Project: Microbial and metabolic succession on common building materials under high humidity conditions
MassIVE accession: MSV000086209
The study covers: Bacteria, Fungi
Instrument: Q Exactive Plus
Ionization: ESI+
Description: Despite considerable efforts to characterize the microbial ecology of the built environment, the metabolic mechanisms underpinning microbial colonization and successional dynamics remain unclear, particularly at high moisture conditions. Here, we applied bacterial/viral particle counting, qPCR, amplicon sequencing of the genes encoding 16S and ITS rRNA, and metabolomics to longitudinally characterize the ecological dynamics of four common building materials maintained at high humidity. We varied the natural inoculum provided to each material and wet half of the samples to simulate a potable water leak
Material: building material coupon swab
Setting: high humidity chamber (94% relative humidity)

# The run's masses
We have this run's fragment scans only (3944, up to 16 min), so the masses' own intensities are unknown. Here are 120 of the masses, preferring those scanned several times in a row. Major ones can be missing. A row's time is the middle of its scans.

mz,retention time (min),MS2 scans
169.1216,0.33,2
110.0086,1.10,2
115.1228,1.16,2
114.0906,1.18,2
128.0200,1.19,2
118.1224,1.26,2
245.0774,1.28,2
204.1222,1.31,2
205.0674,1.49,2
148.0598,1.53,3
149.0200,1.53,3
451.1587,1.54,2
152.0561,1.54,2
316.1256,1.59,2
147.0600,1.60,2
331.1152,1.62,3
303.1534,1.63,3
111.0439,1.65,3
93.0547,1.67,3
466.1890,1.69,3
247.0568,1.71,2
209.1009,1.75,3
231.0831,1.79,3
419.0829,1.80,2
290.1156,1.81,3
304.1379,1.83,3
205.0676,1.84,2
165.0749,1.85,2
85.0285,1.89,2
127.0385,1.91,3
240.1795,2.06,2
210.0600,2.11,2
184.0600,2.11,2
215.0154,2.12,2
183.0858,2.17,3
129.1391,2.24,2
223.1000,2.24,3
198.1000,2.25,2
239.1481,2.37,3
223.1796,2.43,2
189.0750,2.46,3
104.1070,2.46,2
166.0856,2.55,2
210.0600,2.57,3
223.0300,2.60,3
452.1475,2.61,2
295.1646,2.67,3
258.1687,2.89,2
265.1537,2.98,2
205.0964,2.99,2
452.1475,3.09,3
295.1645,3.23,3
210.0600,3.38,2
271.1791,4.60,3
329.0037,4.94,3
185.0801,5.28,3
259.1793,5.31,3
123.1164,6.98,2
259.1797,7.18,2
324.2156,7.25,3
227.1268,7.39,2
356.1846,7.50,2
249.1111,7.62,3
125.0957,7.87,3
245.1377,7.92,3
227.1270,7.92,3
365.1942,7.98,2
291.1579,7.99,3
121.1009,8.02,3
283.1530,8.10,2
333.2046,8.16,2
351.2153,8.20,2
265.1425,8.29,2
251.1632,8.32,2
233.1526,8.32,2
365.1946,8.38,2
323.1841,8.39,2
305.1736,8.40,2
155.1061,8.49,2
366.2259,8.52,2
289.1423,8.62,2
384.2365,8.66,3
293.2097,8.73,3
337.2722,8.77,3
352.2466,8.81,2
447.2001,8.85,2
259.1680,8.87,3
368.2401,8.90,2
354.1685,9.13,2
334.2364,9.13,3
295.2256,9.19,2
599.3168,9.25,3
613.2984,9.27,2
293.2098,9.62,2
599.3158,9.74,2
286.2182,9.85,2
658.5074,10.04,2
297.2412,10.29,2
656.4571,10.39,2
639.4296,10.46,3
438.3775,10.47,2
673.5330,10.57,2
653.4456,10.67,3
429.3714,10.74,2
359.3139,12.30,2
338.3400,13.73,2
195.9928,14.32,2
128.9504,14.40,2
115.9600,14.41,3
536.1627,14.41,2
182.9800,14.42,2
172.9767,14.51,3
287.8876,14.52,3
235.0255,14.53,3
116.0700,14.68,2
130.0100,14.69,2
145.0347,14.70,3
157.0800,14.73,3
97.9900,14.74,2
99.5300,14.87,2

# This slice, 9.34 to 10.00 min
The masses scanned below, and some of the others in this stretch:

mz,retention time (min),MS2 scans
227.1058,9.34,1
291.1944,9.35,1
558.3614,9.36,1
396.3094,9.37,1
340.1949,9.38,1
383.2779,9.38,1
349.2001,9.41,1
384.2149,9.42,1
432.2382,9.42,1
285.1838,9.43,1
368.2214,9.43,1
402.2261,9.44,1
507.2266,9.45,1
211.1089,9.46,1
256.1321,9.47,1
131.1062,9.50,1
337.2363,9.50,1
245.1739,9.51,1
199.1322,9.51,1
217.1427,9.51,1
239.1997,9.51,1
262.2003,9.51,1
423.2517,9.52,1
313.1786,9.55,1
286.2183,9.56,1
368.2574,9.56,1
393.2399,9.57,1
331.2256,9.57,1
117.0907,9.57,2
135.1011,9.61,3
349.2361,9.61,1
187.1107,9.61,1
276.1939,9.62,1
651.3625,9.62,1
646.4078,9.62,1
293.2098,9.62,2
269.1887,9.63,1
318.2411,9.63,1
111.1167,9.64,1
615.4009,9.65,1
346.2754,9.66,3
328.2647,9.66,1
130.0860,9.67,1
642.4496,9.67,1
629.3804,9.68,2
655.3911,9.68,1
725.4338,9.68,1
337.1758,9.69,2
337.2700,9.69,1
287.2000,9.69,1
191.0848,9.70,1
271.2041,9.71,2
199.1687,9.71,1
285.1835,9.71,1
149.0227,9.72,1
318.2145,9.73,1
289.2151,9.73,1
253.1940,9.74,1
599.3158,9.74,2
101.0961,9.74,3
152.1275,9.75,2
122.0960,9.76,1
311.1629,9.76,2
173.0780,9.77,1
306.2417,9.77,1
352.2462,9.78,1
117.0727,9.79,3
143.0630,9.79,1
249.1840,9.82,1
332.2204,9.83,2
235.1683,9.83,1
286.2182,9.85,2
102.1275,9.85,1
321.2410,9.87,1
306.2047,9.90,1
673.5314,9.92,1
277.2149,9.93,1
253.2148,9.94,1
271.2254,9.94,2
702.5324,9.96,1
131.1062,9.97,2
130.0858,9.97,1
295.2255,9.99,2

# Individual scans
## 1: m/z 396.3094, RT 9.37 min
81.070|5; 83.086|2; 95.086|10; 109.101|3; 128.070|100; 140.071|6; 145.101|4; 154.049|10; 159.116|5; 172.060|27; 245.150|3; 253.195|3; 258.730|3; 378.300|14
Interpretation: Ion formula C23H42NO4+; adduct and structure open. Estimated probability 1.00.
Annotated peaks: 81.070 = C6H9+; 95.086 = C7H11+; 128.070 = C6H10NO2+; 140.071 = C7H10NO2+; 154.049 = C7H8NO3+; 159.116 = C12H15+; 172.060 = C7H10NO4+; 378.300 = C23H40NO3+ (H2O lost)

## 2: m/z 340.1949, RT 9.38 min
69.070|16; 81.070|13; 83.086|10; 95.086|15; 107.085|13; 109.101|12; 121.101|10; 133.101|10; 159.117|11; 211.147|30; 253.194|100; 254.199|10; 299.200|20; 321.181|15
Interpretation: Best ion formula, uncertain: C20H28NaO3+. What was isolated is the M+1 isotope of that ion. Estimated probability 0.57.

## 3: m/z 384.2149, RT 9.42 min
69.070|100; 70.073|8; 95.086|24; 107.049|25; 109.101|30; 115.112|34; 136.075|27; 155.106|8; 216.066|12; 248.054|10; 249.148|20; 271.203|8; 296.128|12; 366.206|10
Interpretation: Best ion formula, uncertain: C23H30NO4+. Estimated probability 0.83.
Annotated peaks: 69.070 = C5H9+; 95.086 = C7H11+; 107.049 = C7H7O+; 109.101 = C8H13+; 115.112 = C7H15O+; 136.075 = C8H10NO+; 155.106 = C9H15O2+; 216.066 = C12H10NO3+; 249.148 = C15H21O3+; 296.128 = C18H18NO3+ (C5H12O lost); 366.206 = C23H28NO3+ (H2O lost)

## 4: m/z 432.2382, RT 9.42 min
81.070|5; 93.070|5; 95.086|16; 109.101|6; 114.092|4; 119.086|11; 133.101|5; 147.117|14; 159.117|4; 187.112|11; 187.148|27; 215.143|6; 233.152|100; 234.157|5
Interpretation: Ion C24H34NO6+, likely [M+NH4]+ of C24H30O6; structure open. Estimated probability 0.98.
Annotated peaks: 81.070 = C6H9+; 93.070 = C7H9+; 95.086 = C7H11+; 109.101 = C8H13+; 119.086 = C9H11+; 133.101 = C10H13+; 147.117 = C11H15+; 159.117 = C12H15+; 187.112 = C13H15O+; 187.148 = C14H19+; 215.143 = C15H19O+; 233.152 = C15H21O2+

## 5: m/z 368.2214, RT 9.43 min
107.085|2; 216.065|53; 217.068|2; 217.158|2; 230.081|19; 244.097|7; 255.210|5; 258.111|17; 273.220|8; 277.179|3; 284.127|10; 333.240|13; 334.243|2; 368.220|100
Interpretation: Ion formula C23H30NO3+; adduct and structure open. Estimated probability 0.94.
Annotated peaks: 216.065 = C12H10NO3+; 217.158 = C15H21O+; 230.081 = C13H12NO3+; 244.097 = C14H14NO3+; 255.210 = C19H27+; 258.111 = C15H16NO3+; 277.179 = C17H25O3+ (C6H5N lost); 284.127 = C17H18NO3+ (C6H12 lost); 368.220 = precursor

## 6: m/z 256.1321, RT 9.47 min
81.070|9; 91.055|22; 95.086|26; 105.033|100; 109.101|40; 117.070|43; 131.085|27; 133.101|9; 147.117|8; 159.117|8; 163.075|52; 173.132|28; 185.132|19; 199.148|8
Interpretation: Ion formula C16H18NO2+; adduct and structure open. Estimated probability 1.00. Likely class: Benzene and substituted derivatives.
Annotated peaks: 81.070 = C6H9+; 91.055 = C7H7+; 95.086 = C7H11+; 105.033 = C7H5O+; 109.101 = C8H13+; 117.070 = C9H9+; 131.085 = C10H11+; 133.101 = C10H13+; 147.117 = C11H15+; 159.117 = C12H15+ (C4H3NO2 lost); 163.075 = C10H11O2+ (C6H7N lost); 173.132 = C13H17+ (C3HNO2 lost); 185.132 = C14H17+ (C2HNO2 lost)

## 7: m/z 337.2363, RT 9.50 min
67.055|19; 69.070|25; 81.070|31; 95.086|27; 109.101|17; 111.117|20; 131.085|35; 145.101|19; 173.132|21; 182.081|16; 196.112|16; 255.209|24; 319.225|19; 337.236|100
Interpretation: Ion C20H33O4+, likely [M+H]+ of C20H32O4; structure open. Estimated probability 0.85.
Annotated peaks: 67.055 = C5H7+; 69.070 = C5H9+; 81.070 = C6H9+; 95.086 = C7H11+; 109.101 = C8H13+; 111.117 = C8H15+; 131.085 = C10H11+; 145.101 = C11H13+; 173.132 = C13H17+; 255.209 = C19H27+; 319.225 = C20H31O3+ (H2O lost); 337.236 = precursor
Ranked candidates for C20H32O4 [M+H]+: Prostaglandin A1, CCCCCC(O)C=CC1C=CC(=O)C1CCCCCCC(=O)O (17%); CC1(C(=O)O)CCCC2(C)C3CCC4CC3(CCC12)CC4(O)CO (10%); not listed (73%)

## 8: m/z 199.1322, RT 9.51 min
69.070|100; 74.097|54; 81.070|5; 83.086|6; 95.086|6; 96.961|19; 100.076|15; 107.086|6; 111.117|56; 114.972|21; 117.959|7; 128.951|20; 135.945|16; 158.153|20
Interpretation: Ion formula C11H19O3+; adduct and structure open.

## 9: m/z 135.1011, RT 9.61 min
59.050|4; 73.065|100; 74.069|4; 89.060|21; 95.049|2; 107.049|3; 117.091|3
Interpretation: Ion formula C6H15O3+; adduct and structure open. Estimated probability 1.00. Likely class: Organooxygen compounds.
Annotated peaks: 59.050 = C3H7O+ (C3H8O2 lost); 73.065 = C4H9O+ (C2H6O2 lost); 89.060 = C4H9O2+ (C2H6O lost)

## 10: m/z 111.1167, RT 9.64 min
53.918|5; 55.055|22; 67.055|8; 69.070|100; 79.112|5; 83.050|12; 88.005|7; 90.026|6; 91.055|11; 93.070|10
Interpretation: Ion formula C8H15+; adduct and structure open. Estimated probability 1.00.
Annotated peaks: 55.055 = C4H7+ (C4H8 lost); 67.055 = C5H7+ (C3H8 lost); 69.070 = C5H9+ (C3H6 lost)

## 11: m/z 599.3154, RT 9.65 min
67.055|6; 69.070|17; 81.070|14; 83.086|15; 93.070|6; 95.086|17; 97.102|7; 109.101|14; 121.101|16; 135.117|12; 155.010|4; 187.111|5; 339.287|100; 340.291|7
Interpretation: [M+H]+ of LPI 18:1, C27H51O12P. Estimated probability 0.92.
Annotated peaks: 67.055 = C5H7+; 69.070 = C5H9+; 81.070 = C6H9+; 83.086 = C6H11+; 93.070 = C7H9+; 95.086 = C7H11+; 97.102 = C7H13+; 109.101 = C8H13+; 121.101 = C9H13+; 135.117 = C10H15+; 155.010 = C3H8O5P+; 187.111 = C13H15O+; 339.287 = C21H39O3+

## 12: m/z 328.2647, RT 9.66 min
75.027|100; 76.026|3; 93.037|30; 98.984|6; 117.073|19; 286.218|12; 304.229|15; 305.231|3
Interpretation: Mass differences fit C3H6 to 286.218. Candidate ion formulas, none certain: C19H38NOS+ 0.29. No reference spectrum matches.

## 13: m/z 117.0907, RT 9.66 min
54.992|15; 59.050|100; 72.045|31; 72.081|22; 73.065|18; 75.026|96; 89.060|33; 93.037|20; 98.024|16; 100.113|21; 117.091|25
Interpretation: Best ion formula, uncertain: C6H13O2+. Possibly formed in the source. Much of the strong signal is not assigned to this ion.

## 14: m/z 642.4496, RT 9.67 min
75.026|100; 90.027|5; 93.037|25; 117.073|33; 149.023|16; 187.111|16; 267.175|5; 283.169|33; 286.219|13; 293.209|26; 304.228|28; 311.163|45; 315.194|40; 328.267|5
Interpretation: Candidate ion formulas, none certain: C34H64N3O6S+ 0.16. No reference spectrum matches.

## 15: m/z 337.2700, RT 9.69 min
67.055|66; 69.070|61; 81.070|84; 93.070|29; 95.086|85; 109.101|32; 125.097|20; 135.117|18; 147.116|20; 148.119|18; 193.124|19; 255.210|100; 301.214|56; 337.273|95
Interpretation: Fragments with one fitting formula: 135.117 C10H15+, 125.097 C8H13O+, 109.101 C8H13+, 95.086 C7H11+, 93.070 C7H9+, 81.070 C6H9+, 69.070 C5H9+, 67.055 C5H7+. No confident formula. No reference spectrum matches.

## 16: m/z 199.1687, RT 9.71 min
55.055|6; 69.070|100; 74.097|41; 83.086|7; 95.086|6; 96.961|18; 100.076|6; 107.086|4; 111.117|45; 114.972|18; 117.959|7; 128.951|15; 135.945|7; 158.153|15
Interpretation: Ion C12H23O2+, likely [M+H]+ of C12H22O2; structure open. Estimated probability 0.88.
Annotated peaks: 55.055 = C4H7+; 69.070 = C5H9+; 83.086 = C6H11+; 95.086 = C7H11+; 107.086 = C8H11+; 111.117 = C8H15+ (C4H8O2 lost)

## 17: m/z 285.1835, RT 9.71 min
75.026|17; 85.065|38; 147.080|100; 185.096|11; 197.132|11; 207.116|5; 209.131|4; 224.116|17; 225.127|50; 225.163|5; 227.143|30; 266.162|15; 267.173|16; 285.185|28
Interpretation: Ion formula C19H25O2+; adduct and structure open. Estimated probability 1.00.
Annotated peaks: 85.065 = C5H9O+; 147.080 = C10H11O+; 185.096 = C13H13O+; 197.132 = C15H17+ (C4H8O2 lost); 207.116 = C16H15+; 209.131 = C16H17+ (C3H8O2 lost); 225.127 = C16H17O+ (C3H8O lost); 225.163 = C17H21+ (C2H4O2 lost); 227.143 = C16H19O+ (C3H6O lost); 267.173 = C19H23O+ (H2O lost); 285.185 = precursor

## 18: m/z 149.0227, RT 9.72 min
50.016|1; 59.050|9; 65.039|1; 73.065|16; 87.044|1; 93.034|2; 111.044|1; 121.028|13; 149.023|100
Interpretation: Ion formula C8H5O3+; adduct and structure open.

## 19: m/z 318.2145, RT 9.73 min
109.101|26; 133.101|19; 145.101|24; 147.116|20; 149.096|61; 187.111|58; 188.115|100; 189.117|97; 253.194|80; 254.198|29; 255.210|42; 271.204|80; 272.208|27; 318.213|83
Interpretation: Fragments with one fitting formula: 147.116 C11H15+, 133.101 C10H13+, 109.101 C8H13+. No confident formula. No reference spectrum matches.

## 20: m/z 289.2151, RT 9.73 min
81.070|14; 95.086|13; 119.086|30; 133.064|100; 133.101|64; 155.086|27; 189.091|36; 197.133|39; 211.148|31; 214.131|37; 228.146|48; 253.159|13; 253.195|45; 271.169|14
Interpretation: Ion C19H29O2+, likely [M+H]+ of C19H28O2; structure open. Estimated probability 0.84.
Annotated peaks: 81.070 = C6H9+; 95.086 = C7H11+; 119.086 = C9H11+; 133.064 = C9H9O+; 133.101 = C10H13+; 155.086 = C12H11+; 189.091 = C12H13O2+; 211.148 = C16H19+; 253.195 = C19H25+ (2 H2O lost)

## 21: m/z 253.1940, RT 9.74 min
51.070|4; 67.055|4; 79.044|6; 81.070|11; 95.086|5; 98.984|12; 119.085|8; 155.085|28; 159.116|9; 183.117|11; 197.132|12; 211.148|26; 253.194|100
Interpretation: Elutes with scan 20, and the two masses fit one molecule, C19H28O2, as [M+H]+ there and [M+H-2H2O]+ here. That would make the ion C19H25+.
Annotated peaks: 67.055 = C5H7+; 81.070 = C6H9+; 95.086 = C7H11+; 119.085 = C9H11+; 155.085 = C12H11+ (C7H14 lost); 159.116 = C12H15+ (C7H10 lost); 183.117 = C14H15+ (C5H10 lost); 197.132 = C15H17+ (C4H8 lost); 211.148 = C16H19+ (C3H6 lost); 253.194 = precursor

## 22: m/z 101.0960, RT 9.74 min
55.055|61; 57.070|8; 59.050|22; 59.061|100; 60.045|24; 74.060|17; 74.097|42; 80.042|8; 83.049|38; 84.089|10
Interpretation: Ion C6H13O+, likely [M+H]+ of C6H12O; structure open. Much of the strong signal is not assigned to this ion.

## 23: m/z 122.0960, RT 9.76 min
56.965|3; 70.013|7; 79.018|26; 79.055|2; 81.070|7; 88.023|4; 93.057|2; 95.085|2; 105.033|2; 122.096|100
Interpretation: Ion formula C8H12N+; adduct and structure open. This scan alone may not settle the call.

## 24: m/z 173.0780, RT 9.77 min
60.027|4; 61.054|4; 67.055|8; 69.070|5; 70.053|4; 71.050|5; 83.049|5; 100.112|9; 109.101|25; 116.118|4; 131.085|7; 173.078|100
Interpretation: Best ion formula, uncertain: C6H14NaO4+. This scan alone may not settle the call.

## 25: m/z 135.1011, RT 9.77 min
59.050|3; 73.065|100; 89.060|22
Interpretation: [M+H]+ of C6H14O3, probably 2-(2-Ethoxyethoxy)ethanol, CCOCCOCCO. Estimated probability 0.80. Likely class: Organooxygen compounds.
Annotated peaks: 73.065 = C4H9O+ (piece *CCOCC); 89.060 = C4H9O2+ (C2H6O lost)
Ranked candidates for C6H14O3 [M+H]+: 2-(2-Ethoxyethoxy)ethanol, CCOCCOCCO (80%); not listed (20%)

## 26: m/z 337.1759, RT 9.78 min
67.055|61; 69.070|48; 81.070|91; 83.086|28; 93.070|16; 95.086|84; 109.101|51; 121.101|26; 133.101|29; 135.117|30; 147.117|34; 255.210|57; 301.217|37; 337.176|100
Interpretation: Ion formula C20H26NaO3+; adduct and structure open. Another ion of the same compound would help confirm this. Estimated probability 0.94.
Annotated peaks: 67.055 = C5H7+; 69.070 = C5H9+; 81.070 = C6H9+; 83.086 = C6H11+; 93.070 = C7H9+; 95.086 = C7H11+; 109.101 = C8H13+; 121.101 = C9H13+; 133.101 = C10H13+; 135.117 = C10H15+; 147.117 = C11H15+; 337.176 = precursor

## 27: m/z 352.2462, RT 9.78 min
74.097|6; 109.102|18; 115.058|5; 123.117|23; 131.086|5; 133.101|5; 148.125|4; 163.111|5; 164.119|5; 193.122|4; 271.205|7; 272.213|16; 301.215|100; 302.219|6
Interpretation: Ion C20H34NO4+, likely [M+NH4]+ of C20H30O4; structure open.

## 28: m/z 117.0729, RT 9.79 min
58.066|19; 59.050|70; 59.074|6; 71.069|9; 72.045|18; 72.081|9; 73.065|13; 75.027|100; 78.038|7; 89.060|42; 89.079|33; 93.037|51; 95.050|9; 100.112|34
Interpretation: Best ion formula, uncertain: C6H13S+. This scan alone may not settle the call. Much of the strong signal is not assigned to this ion.

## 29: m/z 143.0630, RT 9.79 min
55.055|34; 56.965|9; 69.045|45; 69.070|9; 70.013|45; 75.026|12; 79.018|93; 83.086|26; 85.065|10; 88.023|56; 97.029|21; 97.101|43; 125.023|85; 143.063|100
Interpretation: Best ion formula, uncertain: C6H11N2S+. The call may need more than this one scan. Much of the strong signal is not assigned to this ion.

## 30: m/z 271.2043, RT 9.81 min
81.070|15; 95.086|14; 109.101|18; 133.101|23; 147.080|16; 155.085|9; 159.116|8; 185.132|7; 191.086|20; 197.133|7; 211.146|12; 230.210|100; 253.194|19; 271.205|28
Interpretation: Ion formula C19H27O+; adduct and structure open.

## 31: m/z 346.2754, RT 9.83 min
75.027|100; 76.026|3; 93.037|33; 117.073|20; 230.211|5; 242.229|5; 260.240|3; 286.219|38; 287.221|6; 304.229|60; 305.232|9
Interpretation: Mass differences fit C3H6 to 304.229. Candidate ion formulas, none certain: C19H40NO2S+ 0.63. The first would be C19H39NO2S as [M+H]+. Assuming C19H40NO2S+: assigned ions: 304.229 C16H34NO2S+, 286.219 C16H32NOS+, 230.211 C13H28NO2+, 117.073 C6H13S+, 93.037 C3H9OS+, 75.027 C3H7S+. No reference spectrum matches.

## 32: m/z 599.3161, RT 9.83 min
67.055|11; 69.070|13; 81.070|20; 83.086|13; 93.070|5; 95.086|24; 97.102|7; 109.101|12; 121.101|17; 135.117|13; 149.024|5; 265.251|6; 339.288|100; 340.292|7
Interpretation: [M+H]+ of LPI 18:1, C27H51O12P. Estimated probability 0.94.
Annotated peaks: 67.055 = C5H7+; 69.070 = C5H9+; 81.070 = C6H9+; 83.086 = C6H11+; 93.070 = C7H9+; 95.086 = C7H11+; 97.102 = C7H13+; 109.101 = C8H13+; 121.101 = C9H13+; 135.117 = C10H15+; 149.024 = C8H5O3+; 265.251 = C18H33O+; 339.288 = C21H39O3+

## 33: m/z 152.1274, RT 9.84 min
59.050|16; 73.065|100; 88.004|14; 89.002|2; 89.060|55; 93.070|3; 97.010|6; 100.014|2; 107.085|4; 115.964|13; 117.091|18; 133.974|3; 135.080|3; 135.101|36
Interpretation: [M+NH4]+ of C6H14O3, probably 2-(2-Ethoxyethoxy)ethanol, CCOCCOCCO. Estimated probability 0.77. Likely class: Organooxygen compounds.
Annotated peaks: 59.050 = C3H7O+; 73.065 = C4H9O+ (piece *CCOCC); 89.060 = C4H9O2+; 117.091 = C6H13O2+ (H2O + NH3 lost); 135.101 = C6H15O3+ (NH3 lost)
Ranked candidates for C6H14O3 [M+NH4]+: 2-(2-Ethoxyethoxy)ethanol, CCOCCOCCO (77%); not listed (23%)

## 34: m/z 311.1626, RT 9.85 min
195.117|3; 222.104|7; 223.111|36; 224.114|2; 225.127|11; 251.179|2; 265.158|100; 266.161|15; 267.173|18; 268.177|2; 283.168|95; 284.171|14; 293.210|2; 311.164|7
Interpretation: Ion formula C20H23O3+; adduct and structure open. Estimated probability 0.97.
Annotated peaks: 223.111 = C16H15O+ (C4H8O2 lost); 225.127 = C16H17O+ (C4H6O2 lost); 265.158 = C19H21O+ (CH2O2 lost); 267.173 = C19H23O+ (CO2 lost); 283.168 = C19H23O2+ (CO lost); 311.164 = precursor

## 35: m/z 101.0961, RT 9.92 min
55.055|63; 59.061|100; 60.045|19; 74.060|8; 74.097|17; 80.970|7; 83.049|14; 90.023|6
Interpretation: Best ion formula, uncertain: C6H13O+.

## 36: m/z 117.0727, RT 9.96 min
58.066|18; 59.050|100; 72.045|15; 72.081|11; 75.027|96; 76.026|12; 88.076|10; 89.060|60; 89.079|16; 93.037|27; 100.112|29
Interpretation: Best ion formula, uncertain: C6H13S+. This scan alone may not settle the call. Much of the strong signal is not assigned to this ion.

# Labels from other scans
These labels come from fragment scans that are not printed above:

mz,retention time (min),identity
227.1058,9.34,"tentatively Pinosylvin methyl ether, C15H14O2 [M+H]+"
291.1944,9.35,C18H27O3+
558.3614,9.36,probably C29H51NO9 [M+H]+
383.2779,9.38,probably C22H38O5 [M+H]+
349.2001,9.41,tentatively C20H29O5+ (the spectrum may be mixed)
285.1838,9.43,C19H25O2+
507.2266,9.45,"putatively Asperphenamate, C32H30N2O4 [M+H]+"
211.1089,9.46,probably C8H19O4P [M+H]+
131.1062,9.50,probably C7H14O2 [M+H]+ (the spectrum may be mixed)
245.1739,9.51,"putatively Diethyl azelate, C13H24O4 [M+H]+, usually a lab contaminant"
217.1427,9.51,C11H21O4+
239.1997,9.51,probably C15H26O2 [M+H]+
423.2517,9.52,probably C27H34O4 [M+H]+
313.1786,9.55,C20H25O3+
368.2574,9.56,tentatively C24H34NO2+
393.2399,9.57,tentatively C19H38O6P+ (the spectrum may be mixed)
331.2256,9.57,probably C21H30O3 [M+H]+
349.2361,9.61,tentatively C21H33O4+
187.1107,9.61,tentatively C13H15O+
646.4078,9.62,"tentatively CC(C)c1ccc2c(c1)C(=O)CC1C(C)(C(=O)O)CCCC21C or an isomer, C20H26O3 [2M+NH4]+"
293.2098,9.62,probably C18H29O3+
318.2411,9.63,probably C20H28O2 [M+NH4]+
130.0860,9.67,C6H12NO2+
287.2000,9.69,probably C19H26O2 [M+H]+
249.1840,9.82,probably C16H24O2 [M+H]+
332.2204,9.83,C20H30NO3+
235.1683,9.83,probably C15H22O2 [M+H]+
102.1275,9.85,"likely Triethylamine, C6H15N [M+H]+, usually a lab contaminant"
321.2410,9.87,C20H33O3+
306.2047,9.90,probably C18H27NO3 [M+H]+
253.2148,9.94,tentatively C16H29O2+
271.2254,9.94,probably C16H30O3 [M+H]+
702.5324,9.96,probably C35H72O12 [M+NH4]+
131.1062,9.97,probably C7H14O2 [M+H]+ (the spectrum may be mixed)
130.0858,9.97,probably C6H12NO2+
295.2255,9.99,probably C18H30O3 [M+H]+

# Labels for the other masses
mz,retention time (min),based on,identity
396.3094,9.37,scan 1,C23H42NO4+
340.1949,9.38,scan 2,perhaps an isotope peak of C20H28NaO3+
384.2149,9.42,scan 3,tentatively C23H30NO4+
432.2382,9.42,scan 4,probably C24H30O6 [M+NH4]+
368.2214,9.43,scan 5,C23H30NO3+
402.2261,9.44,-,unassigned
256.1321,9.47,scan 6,C16H18NO2+
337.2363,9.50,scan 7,probably C20H32O4 [M+H]+
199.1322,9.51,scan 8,probably C11H19O3+
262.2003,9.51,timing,"probably [M+NH4]+ of the molecule that gives 245.1739 (putatively Diethyl azelate), usually a lab contaminant"
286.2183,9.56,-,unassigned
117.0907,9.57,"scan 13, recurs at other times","tentatively C6H13O2+ (the spectrum may be mixed) (perhaps background, or a peak's tail)"
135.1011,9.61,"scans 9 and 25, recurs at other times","likely 2-(2-Ethoxyethoxy)ethanol, C6H14O3 [M+H]+, usually a lab contaminant (perhaps background, or a peak's tail)"
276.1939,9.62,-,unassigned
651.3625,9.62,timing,probably [2M+Na]+ of the molecule that gives 646.4078 (tentatively CC(C)c1ccc2c(c1)C(=O)CC1C(C)(C(=O)O)CCCC21C or an isomer)
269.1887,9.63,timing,probably [M+H-H2O]+ of the molecule that gives 287.2000 (C19H26O2)
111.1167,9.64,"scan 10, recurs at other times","C8H15+ (perhaps background, or a peak's tail)"
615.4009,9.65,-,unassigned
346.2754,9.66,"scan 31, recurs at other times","unassigned (perhaps background, or a peak's tail)"
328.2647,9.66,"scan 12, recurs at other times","unassigned (perhaps background, or a peak's tail)"
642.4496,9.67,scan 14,unassigned
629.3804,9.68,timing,probably [2M+H]+ of the molecule that gives 646.4078 (tentatively CC(C)c1ccc2c(c1)C(=O)CC1C(C)(C(=O)O)CCCC21C or an isomer)
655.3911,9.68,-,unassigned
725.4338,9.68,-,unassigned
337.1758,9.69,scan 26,probably C20H26NaO3+
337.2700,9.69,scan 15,unassigned
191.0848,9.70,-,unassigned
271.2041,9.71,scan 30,probably C19H27O+
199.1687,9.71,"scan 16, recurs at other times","probably C12H22O2 [M+H]+ (perhaps background, or a peak's tail)"
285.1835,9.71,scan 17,C19H25O2+
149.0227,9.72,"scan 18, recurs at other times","probably C8H5O3+ (perhaps background, or a peak's tail)"
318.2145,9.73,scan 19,unassigned
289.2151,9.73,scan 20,probably C19H28O2 [M+H]+
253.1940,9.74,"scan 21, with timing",probably [M+H-2H2O]+ of the molecule that gives 289.2151 (C19H28O2)
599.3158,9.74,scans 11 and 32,"LPI 18:1, C27H51O12P [M+H]+"
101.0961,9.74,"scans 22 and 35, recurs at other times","probably C6H12O [M+H]+ (the spectrum may be mixed) (perhaps background, or a peak's tail)"
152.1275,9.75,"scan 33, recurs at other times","likely 2-(2-Ethoxyethoxy)ethanol, C6H14O3 [M+NH4]+, usually a lab contaminant (perhaps background, or a peak's tail)"
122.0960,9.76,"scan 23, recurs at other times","probably C8H12N+ (perhaps background, or a peak's tail)"
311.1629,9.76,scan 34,C20H23O3+
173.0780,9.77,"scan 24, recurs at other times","tentatively C6H14NaO4+ (perhaps background, or a peak's tail)"
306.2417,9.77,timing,probably [M+NH4]+ of the molecule that gives 289.2151 (C19H28O2)
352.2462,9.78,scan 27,probably C20H30O4 [M+NH4]+
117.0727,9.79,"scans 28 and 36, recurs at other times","tentatively C6H13S+ (the spectrum may be mixed) (perhaps background, or a peak's tail)"
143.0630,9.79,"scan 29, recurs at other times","tentatively C6H11N2S+ (the spectrum may be mixed) (perhaps background, or a peak's tail)"
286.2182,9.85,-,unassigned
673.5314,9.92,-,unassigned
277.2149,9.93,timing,probably [M+H-H2O]+ of the molecule that gives 295.2255 (C18H30O3)

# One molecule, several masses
- At 9.51 min, 2 masses probably come from one molecule, putatively Diethyl azelate (C13H24O4), usually a lab contaminant: 245.1739 [M+H]+ and 262.2003 [M+NH4]+.
- At 9.62 min, 3 masses probably come from one molecule, tentatively CC(C)c1ccc2c(c1)C(=O)CC1C(C)(C(=O)O)CCCC21C or an isomer (C20H26O3): 646.4078 [2M+NH4]+, 629.3804 [2M+H]+ and 651.3625 [2M+Na]+.
- At 9.69 min, 2 masses probably come from one molecule, C19H26O2: 287.2000 [M+H]+ and 269.1887 [M+H-H2O]+.
- At 9.73 min, 3 masses probably come from one molecule, C19H28O2: 289.2151 [M+H]+, 306.2417 [M+NH4]+ and 253.1940 [M+H-2H2O]+.
- At 9.99 min, 2 masses probably come from one molecule, C18H30O3: 295.2255 [M+H]+ and 277.2149 [M+H-H2O]+.